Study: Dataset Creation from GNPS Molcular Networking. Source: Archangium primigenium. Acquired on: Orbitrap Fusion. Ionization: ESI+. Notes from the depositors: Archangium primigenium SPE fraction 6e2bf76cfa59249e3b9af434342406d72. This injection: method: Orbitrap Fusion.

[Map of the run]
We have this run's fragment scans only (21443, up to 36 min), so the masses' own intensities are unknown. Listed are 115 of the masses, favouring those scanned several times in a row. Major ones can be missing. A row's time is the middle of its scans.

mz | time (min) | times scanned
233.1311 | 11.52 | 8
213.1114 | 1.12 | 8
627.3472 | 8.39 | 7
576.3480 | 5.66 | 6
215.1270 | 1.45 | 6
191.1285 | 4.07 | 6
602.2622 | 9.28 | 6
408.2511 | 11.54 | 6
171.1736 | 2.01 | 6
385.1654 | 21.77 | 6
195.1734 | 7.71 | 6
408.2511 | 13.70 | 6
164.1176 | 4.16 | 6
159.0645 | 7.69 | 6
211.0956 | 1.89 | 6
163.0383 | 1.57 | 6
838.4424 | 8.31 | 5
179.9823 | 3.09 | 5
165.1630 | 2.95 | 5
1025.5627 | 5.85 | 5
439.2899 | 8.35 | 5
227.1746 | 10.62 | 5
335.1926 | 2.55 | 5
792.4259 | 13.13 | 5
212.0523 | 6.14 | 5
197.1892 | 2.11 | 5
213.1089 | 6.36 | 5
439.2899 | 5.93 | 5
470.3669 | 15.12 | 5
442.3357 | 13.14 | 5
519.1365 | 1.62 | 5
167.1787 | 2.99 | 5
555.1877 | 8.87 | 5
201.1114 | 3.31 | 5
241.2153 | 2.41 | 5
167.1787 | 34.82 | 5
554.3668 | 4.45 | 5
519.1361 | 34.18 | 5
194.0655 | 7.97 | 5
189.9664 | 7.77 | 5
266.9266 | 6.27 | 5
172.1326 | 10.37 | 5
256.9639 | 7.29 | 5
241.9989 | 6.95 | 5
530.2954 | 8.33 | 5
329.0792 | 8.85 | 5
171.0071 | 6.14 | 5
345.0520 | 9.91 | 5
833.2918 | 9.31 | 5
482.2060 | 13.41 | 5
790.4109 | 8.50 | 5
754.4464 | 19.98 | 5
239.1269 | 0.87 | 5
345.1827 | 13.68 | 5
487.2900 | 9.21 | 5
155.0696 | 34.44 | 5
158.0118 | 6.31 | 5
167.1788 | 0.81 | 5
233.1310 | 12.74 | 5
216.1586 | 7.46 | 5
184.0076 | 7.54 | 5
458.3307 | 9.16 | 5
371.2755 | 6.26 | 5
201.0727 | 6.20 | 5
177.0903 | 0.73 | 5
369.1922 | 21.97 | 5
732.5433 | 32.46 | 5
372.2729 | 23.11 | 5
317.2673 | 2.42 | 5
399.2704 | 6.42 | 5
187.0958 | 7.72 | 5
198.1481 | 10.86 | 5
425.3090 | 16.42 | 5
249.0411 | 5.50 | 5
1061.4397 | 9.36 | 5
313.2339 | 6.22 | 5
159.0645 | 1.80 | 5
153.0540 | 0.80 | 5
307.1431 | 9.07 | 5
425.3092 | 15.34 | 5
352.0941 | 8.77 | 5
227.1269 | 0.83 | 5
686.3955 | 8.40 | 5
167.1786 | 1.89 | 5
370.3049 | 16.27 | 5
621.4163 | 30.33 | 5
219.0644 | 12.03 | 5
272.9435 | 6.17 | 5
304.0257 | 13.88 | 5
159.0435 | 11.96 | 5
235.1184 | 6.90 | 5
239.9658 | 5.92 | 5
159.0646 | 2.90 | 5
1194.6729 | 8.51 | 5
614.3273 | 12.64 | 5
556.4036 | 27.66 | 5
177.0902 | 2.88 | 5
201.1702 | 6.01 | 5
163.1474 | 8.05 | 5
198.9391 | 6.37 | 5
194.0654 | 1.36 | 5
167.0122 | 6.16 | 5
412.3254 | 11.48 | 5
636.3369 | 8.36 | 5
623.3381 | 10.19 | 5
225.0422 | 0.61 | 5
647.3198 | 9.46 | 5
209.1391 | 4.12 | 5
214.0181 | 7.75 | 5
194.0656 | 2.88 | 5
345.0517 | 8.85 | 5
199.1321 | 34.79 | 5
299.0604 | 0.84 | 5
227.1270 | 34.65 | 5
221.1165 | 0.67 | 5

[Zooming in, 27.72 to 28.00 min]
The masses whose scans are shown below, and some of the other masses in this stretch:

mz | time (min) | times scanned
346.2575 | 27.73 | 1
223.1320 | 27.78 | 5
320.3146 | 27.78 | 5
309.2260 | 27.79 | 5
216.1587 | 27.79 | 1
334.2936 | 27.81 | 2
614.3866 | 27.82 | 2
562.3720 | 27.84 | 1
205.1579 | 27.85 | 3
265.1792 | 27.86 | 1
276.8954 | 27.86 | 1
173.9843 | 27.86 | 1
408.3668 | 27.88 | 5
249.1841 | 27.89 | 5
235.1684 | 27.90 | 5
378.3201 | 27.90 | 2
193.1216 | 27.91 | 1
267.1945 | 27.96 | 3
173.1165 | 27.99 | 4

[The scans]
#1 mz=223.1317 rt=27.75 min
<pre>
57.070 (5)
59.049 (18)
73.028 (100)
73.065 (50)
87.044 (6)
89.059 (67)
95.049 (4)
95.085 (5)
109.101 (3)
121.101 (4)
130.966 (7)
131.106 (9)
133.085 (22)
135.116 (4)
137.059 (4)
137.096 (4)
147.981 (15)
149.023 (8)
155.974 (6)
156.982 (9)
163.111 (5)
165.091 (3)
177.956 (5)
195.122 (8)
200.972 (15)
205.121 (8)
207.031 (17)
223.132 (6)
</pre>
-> C13H19O3+; most likely C13H18O3 as [M+H]+. No structure assigned.
Peak assignments: m/z 223.132 precursor; m/z 205.121 C13H17O2+ (loss of H2O); m/z 163.111 C11H15O+ (loss of C2H4O2); m/z 137.059 C8H9O2+ (loss of C5H10O); m/z 131.106 C7H15O2+ (loss of C6H4O); m/z 95.085 C7H11+; m/z 87.044 C4H7O2+; m/z 73.065 C4H9O+; m/z 73.028 C3H5O2+; m/z 59.049 C3H7O+; m/z 57.070 C4H9+

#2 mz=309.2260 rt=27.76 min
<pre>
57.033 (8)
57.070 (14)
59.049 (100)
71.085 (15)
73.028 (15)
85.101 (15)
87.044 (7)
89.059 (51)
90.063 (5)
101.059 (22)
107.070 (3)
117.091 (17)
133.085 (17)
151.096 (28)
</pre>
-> C15H33O6+; most likely C15H32O6 as [M+H]+. No structure assigned. Likely class: Organooxygen compounds.
Peak assignments: m/z 151.096 C6H15O4+; m/z 133.085 C6H13O3+; m/z 117.091 C6H13O2+; m/z 101.059 C5H9O2+; m/z 89.059 C4H9O2+; m/z 87.044 C4H7O2+; m/z 85.101 C6H13+; m/z 73.028 C3H5O2+; m/z 71.085 C5H11+; m/z 59.049 C3H7O+; m/z 57.070 C4H9+; m/z 57.033 C3H5O+

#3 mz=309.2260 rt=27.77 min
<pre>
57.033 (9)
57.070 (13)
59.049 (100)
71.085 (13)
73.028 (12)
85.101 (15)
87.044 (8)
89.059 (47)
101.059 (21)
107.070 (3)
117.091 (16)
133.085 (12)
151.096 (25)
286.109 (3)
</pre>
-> C15H33O6+; most likely C15H32O6 as [M+H]+. No structure assigned. Likely class: Organooxygen compounds.
Peak assignments: m/z 151.096 C6H15O4+; m/z 133.085 C6H13O3+; m/z 117.091 C6H13O2+; m/z 101.059 C5H9O2+; m/z 89.059 C4H9O2+; m/z 87.044 C4H7O2+; m/z 85.101 C6H13+; m/z 73.028 C3H5O2+; m/z 71.085 C5H11+; m/z 59.049 C3H7O+; m/z 57.070 C4H9+; m/z 57.033 C3H5O+

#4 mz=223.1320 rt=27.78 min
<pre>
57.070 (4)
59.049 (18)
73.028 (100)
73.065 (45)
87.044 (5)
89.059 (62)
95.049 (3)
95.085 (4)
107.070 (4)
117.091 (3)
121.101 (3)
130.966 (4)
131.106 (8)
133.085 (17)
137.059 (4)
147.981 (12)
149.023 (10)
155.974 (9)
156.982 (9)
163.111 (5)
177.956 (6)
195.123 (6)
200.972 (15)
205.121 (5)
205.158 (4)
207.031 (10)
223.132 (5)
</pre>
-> C13H19O3+; most likely C13H18O3 as [M+H]+. No structure assigned.
Peak assignments: m/z 223.132 precursor; m/z 205.121 C13H17O2+ (loss of H2O); m/z 163.111 C11H15O+ (loss of C2H4O2); m/z 131.106 C7H15O2+ (loss of C6H4O); m/z 95.085 C7H11+; m/z 87.044 C4H7O2+; m/z 73.065 C4H9O+; m/z 73.028 C3H5O2+; m/z 59.049 C3H7O+; m/z 57.070 C4H9+

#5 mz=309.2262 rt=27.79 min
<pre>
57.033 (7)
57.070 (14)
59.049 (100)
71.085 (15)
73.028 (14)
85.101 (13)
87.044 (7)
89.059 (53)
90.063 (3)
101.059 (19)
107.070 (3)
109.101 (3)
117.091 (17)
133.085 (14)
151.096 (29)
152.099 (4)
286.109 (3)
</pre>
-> C15H33O6+; most likely C15H32O6 as [M+H]+. No structure assigned. Likely class: Organooxygen compounds.
Peak assignments: m/z 151.096 C6H15O4+; m/z 133.085 C6H13O3+; m/z 117.091 C6H13O2+; m/z 101.059 C5H9O2+; m/z 89.059 C4H9O2+; m/z 87.044 C4H7O2+; m/z 85.101 C6H13+; m/z 73.028 C3H5O2+; m/z 71.085 C5H11+; m/z 59.049 C3H7O+; m/z 57.070 C4H9+; m/z 57.033 C3H5O+

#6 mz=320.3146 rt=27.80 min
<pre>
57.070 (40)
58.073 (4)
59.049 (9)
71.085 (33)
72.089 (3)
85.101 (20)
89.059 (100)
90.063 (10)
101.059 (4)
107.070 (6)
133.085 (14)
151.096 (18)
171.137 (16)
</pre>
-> Tentative composition C18H42NO3+.
Structure candidates for C18H38O3 [M+NH4]+, most likely first: 2-(2-tetradecoxyethoxy)ethanol, CCCCCCCCCCCCCCOCCOCCO: 23%; other: 77%
Peak assignments: m/z 171.137 C10H19O2+; m/z 107.070 C4H11O3+; m/z 101.059 C5H9O2+; m/z 85.101 C6H13+; m/z 71.085 C5H11+; m/z 59.049 C3H7O+; m/z 57.070 C4H9+

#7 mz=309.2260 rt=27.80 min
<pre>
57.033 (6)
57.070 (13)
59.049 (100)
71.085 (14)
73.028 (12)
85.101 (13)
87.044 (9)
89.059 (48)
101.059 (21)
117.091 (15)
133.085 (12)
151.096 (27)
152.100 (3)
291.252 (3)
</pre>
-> C15H33O6+; most likely C15H32O6 as [M+H]+. No structure assigned. Likely class: Organooxygen compounds.
Peak assignments: m/z 151.096 C6H15O4+; m/z 133.085 C6H13O3+; m/z 117.091 C6H13O2+; m/z 101.059 C5H9O2+; m/z 89.059 C4H9O2+; m/z 87.044 C4H7O2+; m/z 85.101 C6H13+; m/z 73.028 C3H5O2+; m/z 71.085 C5H11+; m/z 59.049 C3H7O+; m/z 57.070 C4H9+; m/z 57.033 C3H5O+

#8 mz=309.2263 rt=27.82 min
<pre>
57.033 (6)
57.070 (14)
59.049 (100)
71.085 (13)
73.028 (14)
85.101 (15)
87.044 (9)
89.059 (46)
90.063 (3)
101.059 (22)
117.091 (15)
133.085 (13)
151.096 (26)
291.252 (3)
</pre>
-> C15H33O6+; most likely C15H32O6 as [M+H]+. No structure assigned. Likely class: Organooxygen compounds.
Peak assignments: m/z 151.096 C6H15O4+; m/z 133.085 C6H13O3+; m/z 117.091 C6H13O2+; m/z 101.059 C5H9O2+; m/z 89.059 C4H9O2+; m/z 87.044 C4H7O2+; m/z 85.101 C6H13+; m/z 73.028 C3H5O2+; m/z 71.085 C5H11+; m/z 59.049 C3H7O+; m/z 57.070 C4H9+; m/z 57.033 C3H5O+

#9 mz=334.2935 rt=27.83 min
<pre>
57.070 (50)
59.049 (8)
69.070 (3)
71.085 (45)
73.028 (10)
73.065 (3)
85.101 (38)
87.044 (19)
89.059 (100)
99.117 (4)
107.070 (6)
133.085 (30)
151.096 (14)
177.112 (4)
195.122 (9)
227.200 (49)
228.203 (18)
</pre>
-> Tentative composition C18H40NO4+.
Structure candidates for C18H36O4 [M+NH4]+, most likely first: 2-[2-(2-dodec-1-enoxyethoxy)ethoxy]ethanol, CCCCCCCCCCC=COCCOCCOCCO: 25%; other: 75%
Peak assignments: m/z 151.096 C6H15O4+; m/z 107.070 C4H11O3+; m/z 87.044 C4H7O2+; m/z 85.101 C6H13+; m/z 73.028 C3H5O2+; m/z 71.085 C5H11+; m/z 59.049 C3H7O+; m/z 57.070 C4H9+

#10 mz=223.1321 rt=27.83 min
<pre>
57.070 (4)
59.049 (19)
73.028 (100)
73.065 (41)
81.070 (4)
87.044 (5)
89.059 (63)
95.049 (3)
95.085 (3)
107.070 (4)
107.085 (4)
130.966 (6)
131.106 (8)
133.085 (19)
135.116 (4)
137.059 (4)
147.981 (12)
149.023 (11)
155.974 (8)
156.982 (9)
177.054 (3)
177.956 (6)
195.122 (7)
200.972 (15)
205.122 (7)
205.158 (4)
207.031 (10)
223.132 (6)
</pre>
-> C13H19O3+; most likely C13H18O3 as [M+H]+. No structure assigned.
Peak assignments: m/z 223.132 precursor; m/z 205.122 C13H17O2+ (loss of H2O); m/z 135.116 C10H15+ (loss of C3H4O3); m/z 131.106 C7H15O2+ (loss of C6H4O); m/z 107.070 C4H11O3+; m/z 87.044 C4H7O2+; m/z 73.065 C4H9O+; m/z 73.028 C3H5O2+; m/z 59.049 C3H7O+; m/z 57.070 C4H9+

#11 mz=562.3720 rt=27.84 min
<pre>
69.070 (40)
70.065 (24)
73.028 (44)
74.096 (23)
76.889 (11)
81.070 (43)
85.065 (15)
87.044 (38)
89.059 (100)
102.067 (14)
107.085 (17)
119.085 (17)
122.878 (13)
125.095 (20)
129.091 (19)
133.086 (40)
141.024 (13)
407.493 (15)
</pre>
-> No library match. Candidate ion formulas, none certain: C32H52NO7+ 0.87. If C32H52NO7+: fragments: 129.091 C7H13O2+, 125.095 C8H13O+, 119.085 C9H11+, 107.085 C8H11+, 87.044 C4H7O2+, 85.065 C5H9O+, 81.070 C6H9+, 74.096 C4H12N+, 73.028 C3H5O2+, 70.065 C4H8N+, 69.070 C5H9+.

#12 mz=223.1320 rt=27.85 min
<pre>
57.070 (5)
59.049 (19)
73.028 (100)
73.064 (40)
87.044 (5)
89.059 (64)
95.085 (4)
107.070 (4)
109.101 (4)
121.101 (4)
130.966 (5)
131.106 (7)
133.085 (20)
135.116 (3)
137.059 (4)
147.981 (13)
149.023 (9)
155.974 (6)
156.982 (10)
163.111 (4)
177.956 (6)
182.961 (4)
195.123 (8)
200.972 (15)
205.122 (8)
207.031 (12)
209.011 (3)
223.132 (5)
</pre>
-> C13H19O3+; most likely C13H18O3 as [M+H]+. No structure assigned.
Peak assignments: m/z 223.132 precursor; m/z 205.122 C13H17O2+ (loss of H2O); m/z 163.111 C11H15O+ (loss of C2H4O2); m/z 131.106 C7H15O2+ (loss of C6H4O); m/z 109.101 C8H13+; m/z 87.044 C4H7O2+; m/z 73.064 C4H9O+; m/z 73.028 C3H5O2+; m/z 59.049 C3H7O+; m/z 57.070 C4H9+

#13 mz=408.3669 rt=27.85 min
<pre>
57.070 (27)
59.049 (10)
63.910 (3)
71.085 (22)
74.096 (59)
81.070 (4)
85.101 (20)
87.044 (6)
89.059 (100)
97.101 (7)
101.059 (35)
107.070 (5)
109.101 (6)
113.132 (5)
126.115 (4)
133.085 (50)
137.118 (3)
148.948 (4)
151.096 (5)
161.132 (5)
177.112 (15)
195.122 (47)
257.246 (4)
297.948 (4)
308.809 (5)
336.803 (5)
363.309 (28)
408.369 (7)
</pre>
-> Composition C22H50NO5+; not identified further.
Peak assignments: m/z 408.369 precursor; m/z 363.309 C20H43O5+ (loss of C2H7N); m/z 195.122 C8H19O5+; m/z 161.132 C12H17+; m/z 151.096 C6H15O4+; m/z 113.132 C8H17+; m/z 109.101 C8H13+; m/z 107.070 C4H11O3+; m/z 101.059 C5H9O2+; m/z 97.101 C7H13+; m/z 87.044 C4H7O2+; m/z 85.101 C6H13+; m/z 71.085 C5H11+; m/z 59.049 C3H7O+; m/z 57.070 C4H9+

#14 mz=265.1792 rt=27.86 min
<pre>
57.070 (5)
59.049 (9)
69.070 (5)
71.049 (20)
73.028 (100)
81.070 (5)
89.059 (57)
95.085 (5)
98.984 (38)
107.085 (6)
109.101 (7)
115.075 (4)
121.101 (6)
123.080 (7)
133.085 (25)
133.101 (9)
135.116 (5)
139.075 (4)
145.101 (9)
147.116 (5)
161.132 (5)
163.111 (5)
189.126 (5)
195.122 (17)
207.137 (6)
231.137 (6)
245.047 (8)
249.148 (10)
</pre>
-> C16H25O3+; most likely C16H24O3 as [M+H]+. No structure assigned.
Peak assignments: m/z 249.148 C15H21O3+ (loss of CH4); m/z 231.137 C15H19O2+; m/z 207.137 C13H19O2+ (loss of C3H6O); m/z 189.126 C13H17O+ (loss of C3H8O2); m/z 163.111 C11H15O+; m/z 161.132 C12H17+; m/z 147.116 C11H15+; m/z 145.101 C11H13+; m/z 139.075 C8H11O2+; m/z 135.116 C10H15+; m/z 133.101 C10H13+; m/z 123.080 C8H11O+; m/z 121.101 C9H13+; m/z 115.075 C6H11O2+; m/z 109.101 C8H13+; m/z 107.085 C8H11+; m/z 95.085 C7H11+; m/z 81.070 C6H9+; m/z 73.028 C3H5O2+; m/z 71.049 C4H7O+; m/z 69.070 C5H9+; m/z 59.049 C3H7O+; m/z 57.070 C4H9+

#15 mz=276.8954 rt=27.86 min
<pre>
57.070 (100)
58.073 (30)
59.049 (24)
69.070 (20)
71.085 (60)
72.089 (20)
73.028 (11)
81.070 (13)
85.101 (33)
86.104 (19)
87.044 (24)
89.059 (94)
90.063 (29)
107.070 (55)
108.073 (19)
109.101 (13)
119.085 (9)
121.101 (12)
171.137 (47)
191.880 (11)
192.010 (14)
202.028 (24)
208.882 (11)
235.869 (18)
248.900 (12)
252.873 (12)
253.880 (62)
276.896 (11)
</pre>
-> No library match. No formula scored well. Losses from the precursor: CO to 248.900. By mass alone: 73.028 C3H5O2+, 71.085 C5H11+, 69.070 C5H9+, 59.049 C3H7O+, 57.070 C4H9+.

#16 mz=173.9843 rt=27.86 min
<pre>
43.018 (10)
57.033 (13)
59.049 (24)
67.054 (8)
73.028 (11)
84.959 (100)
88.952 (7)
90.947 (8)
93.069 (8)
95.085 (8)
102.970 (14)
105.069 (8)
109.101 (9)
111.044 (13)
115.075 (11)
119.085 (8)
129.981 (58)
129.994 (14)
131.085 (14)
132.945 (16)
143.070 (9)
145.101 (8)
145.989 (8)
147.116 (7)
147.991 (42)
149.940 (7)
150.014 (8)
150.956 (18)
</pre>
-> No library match. No formula scored well. Losses from the precursor: CO2 to 129.994. By mass alone: 43.018 C2H3O+.

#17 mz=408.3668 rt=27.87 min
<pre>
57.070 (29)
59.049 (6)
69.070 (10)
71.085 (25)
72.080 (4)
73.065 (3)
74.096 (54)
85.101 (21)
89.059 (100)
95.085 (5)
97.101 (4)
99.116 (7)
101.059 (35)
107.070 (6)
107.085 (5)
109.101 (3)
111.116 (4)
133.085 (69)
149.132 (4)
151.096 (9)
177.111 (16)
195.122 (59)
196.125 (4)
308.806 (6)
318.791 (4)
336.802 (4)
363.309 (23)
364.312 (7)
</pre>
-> Composition C22H50NO5+; not identified further.
Peak assignments: m/z 363.309 C20H43O5+ (loss of C2H7N); m/z 195.122 C8H19O5+; m/z 151.096 C6H15O4+; m/z 149.132 C11H17+; m/z 111.116 C8H15+; m/z 107.085 C8H11+; m/z 107.070 C4H11O3+; m/z 101.059 C5H9O2+; m/z 99.116 C7H15+; m/z 95.085 C7H11+; m/z 85.101 C6H13+; m/z 71.085 C5H11+; m/z 69.070 C5H9+; m/z 59.049 C3H7O+; m/z 57.070 C4H9+

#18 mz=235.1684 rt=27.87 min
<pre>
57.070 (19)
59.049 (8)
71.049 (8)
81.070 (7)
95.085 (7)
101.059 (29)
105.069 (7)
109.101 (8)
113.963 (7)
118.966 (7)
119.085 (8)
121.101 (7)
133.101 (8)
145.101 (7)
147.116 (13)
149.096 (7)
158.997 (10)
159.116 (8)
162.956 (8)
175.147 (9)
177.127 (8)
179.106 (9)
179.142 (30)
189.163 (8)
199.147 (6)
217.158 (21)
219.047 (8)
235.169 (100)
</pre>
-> Composition C15H23O2+; not identified further.
Peak assignments: m/z 235.169 precursor; m/z 217.158 C15H21O+ (loss of H2O); m/z 199.147 C15H19+ (loss of 2 H2O); m/z 189.163 C14H21+ (loss of CH2O2); m/z 179.142 C12H19O+ (loss of C3H4O); m/z 179.106 C11H15O2+ (loss of C4H8); m/z 177.127 C12H17O+ (loss of C3H6O); m/z 175.147 C13H19+ (loss of C2H4O2); m/z 159.116 C12H15+ (loss of C3H8O2); m/z 149.096 C10H13O+ (loss of C5H10O); m/z 147.116 C11H15+ (loss of C4H8O2); m/z 145.101 C11H13+ (loss of C4H10O2); m/z 133.101 C10H13+; m/z 121.101 C9H13+; m/z 119.085 C9H11+; m/z 109.101 C8H13+; m/z 105.069 C8H9+; m/z 101.059 C5H9O2+; m/z 95.085 C7H11+; m/z 81.070 C6H9+; m/z 71.049 C4H7O+; m/z 59.049 C3H7O+; m/z 57.070 C4H9+

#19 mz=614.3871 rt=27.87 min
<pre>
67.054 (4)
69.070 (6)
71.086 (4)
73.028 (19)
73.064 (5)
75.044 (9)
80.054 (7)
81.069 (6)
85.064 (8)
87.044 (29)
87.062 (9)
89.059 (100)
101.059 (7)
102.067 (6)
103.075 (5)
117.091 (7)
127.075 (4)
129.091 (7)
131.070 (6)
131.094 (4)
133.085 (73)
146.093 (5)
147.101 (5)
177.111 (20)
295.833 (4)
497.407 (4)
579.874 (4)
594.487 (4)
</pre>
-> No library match. Candidate ion formulas, none certain: C32H56NO10+ 0.69. Top candidate: [M+NH4]+ of C32H52O10. If C32H56NO10+: fragments: 177.111 C8H17O4+, 147.101 C7H15O3+, 133.085 C6H13O3+, 131.070 C6H11O3+, 129.091 C7H13O2+, 127.075 C7H11O2+, 117.091 C6H13O2+, 103.075 C5H11O2+, 101.059 C5H9O2+, 89.059 C4H9O2+, 87.044 C4H7O2+, 85.064 C5H9O+, 81.069 C6H9+, 75.044 C3H7O2+, 73.064 C4H9O+, 73.028 C3H5O2+, 71.086 C5H11+, 69.070 C5H9+.

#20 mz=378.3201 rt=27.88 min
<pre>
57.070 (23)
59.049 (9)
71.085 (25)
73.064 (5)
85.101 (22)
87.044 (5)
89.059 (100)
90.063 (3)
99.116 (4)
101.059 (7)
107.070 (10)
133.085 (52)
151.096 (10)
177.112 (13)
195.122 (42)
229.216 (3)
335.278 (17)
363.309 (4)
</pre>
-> Composition C20H44NO5+; not identified further. Likely class: Organooxygen compounds.
Peak assignments: m/z 335.278 C18H39O5+ (loss of C2H5N); m/z 195.122 C8H19O5+; m/z 151.096 C6H15O4+; m/z 107.070 C4H11O3+; m/z 101.059 C5H9O2+; m/z 99.116 C7H15+; m/z 87.044 C4H7O2+; m/z 85.101 C6H13+; m/z 73.064 C4H9O+; m/z 71.085 C5H11+; m/z 59.049 C3H7O+; m/z 57.070 C4H9+

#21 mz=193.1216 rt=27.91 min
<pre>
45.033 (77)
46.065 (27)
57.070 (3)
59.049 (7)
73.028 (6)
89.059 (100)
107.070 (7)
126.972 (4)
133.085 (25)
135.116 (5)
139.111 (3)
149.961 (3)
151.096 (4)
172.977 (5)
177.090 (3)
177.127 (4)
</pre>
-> C12H17O2+; most likely C12H16O2 as [M+H]+. No structure assigned.
Peak assignments: m/z 135.116 C10H15+ (loss of C2H2O2); m/z 73.028 C3H5O2+; m/z 59.049 C3H7O+; m/z 45.033 C2H5O+

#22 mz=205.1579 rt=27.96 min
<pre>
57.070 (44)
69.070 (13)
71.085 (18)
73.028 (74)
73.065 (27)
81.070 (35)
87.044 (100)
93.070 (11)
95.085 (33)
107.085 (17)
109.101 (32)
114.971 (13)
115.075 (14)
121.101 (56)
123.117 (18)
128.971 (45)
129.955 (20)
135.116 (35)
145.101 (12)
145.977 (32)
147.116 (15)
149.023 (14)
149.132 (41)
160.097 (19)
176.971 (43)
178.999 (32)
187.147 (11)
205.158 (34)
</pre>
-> Composition C14H21O+; not identified further.

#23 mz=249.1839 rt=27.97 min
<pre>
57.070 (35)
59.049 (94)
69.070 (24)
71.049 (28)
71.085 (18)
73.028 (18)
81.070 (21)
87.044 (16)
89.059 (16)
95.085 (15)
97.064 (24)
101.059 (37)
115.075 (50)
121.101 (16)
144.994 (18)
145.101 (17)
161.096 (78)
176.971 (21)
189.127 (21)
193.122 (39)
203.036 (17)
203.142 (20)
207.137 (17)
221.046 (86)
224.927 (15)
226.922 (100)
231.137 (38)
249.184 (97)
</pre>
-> Tentative composition C16H25O2+.
Peak assignments: m/z 249.184 precursor; m/z 207.137 C13H19O2+ (loss of C3H6); m/z 203.142 C14H19O+ (loss of C2H6O); m/z 193.122 C12H17O2+ (loss of C4H8); m/z 189.127 C13H17O+ (loss of C3H8O); m/z 161.096 C11H13O+ (loss of C5H12O); m/z 145.101 C11H13+; m/z 121.101 C9H13+; m/z 115.075 C6H11O2+; m/z 101.059 C5H9O2+; m/z 97.064 C6H9O+; m/z 95.085 C7H11+; m/z 87.044 C4H7O2+; m/z 81.070 C6H9+; m/z 73.028 C3H5O2+; m/z 71.085 C5H11+; m/z 71.049 C4H7O+; m/z 69.070 C5H9+; m/z 59.049 C3H7O+; m/z 57.070 C4H9+

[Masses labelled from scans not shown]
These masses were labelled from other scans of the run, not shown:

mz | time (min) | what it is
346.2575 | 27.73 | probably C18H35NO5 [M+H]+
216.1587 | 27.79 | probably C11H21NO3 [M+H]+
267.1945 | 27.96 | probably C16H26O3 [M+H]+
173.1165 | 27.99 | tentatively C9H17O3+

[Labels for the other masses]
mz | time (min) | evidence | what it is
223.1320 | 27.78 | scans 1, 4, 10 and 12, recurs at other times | probably C13H18O3 [M+H]+ (perhaps background, or a peak's tail)
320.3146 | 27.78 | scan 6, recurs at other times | tentatively C18H42NO3+ (perhaps background, or a peak's tail)
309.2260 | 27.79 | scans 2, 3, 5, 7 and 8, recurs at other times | probably C15H32O6 [M+H]+ (perhaps background, or a peak's tail)
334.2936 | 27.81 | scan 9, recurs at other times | tentatively C18H40NO4+ (perhaps background, or a peak's tail)
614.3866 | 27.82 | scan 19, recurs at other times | not assigned (perhaps background, or a peak's tail)
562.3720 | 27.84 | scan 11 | not assigned
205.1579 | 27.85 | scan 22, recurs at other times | probably C14H21O+ (perhaps background, or a peak's tail)
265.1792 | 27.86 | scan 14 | probably C16H24O3 [M+H]+
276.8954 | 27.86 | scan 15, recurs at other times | not assigned (perhaps background, or a peak's tail)
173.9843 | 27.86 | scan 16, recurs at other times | not assigned (perhaps background, or a peak's tail)
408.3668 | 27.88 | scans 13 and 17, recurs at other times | C22H50NO5+ (perhaps background, or a peak's tail)
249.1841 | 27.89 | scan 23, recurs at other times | tentatively C16H25O2+ (perhaps background, or a peak's tail)
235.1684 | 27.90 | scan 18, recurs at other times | C15H23O2+ (perhaps background, or a peak's tail)
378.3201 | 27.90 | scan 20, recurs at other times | C20H44NO5+ (perhaps background, or a peak's tail)
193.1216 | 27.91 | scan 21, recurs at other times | probably C12H16O2 [M+H]+ (perhaps background, or a peak's tail)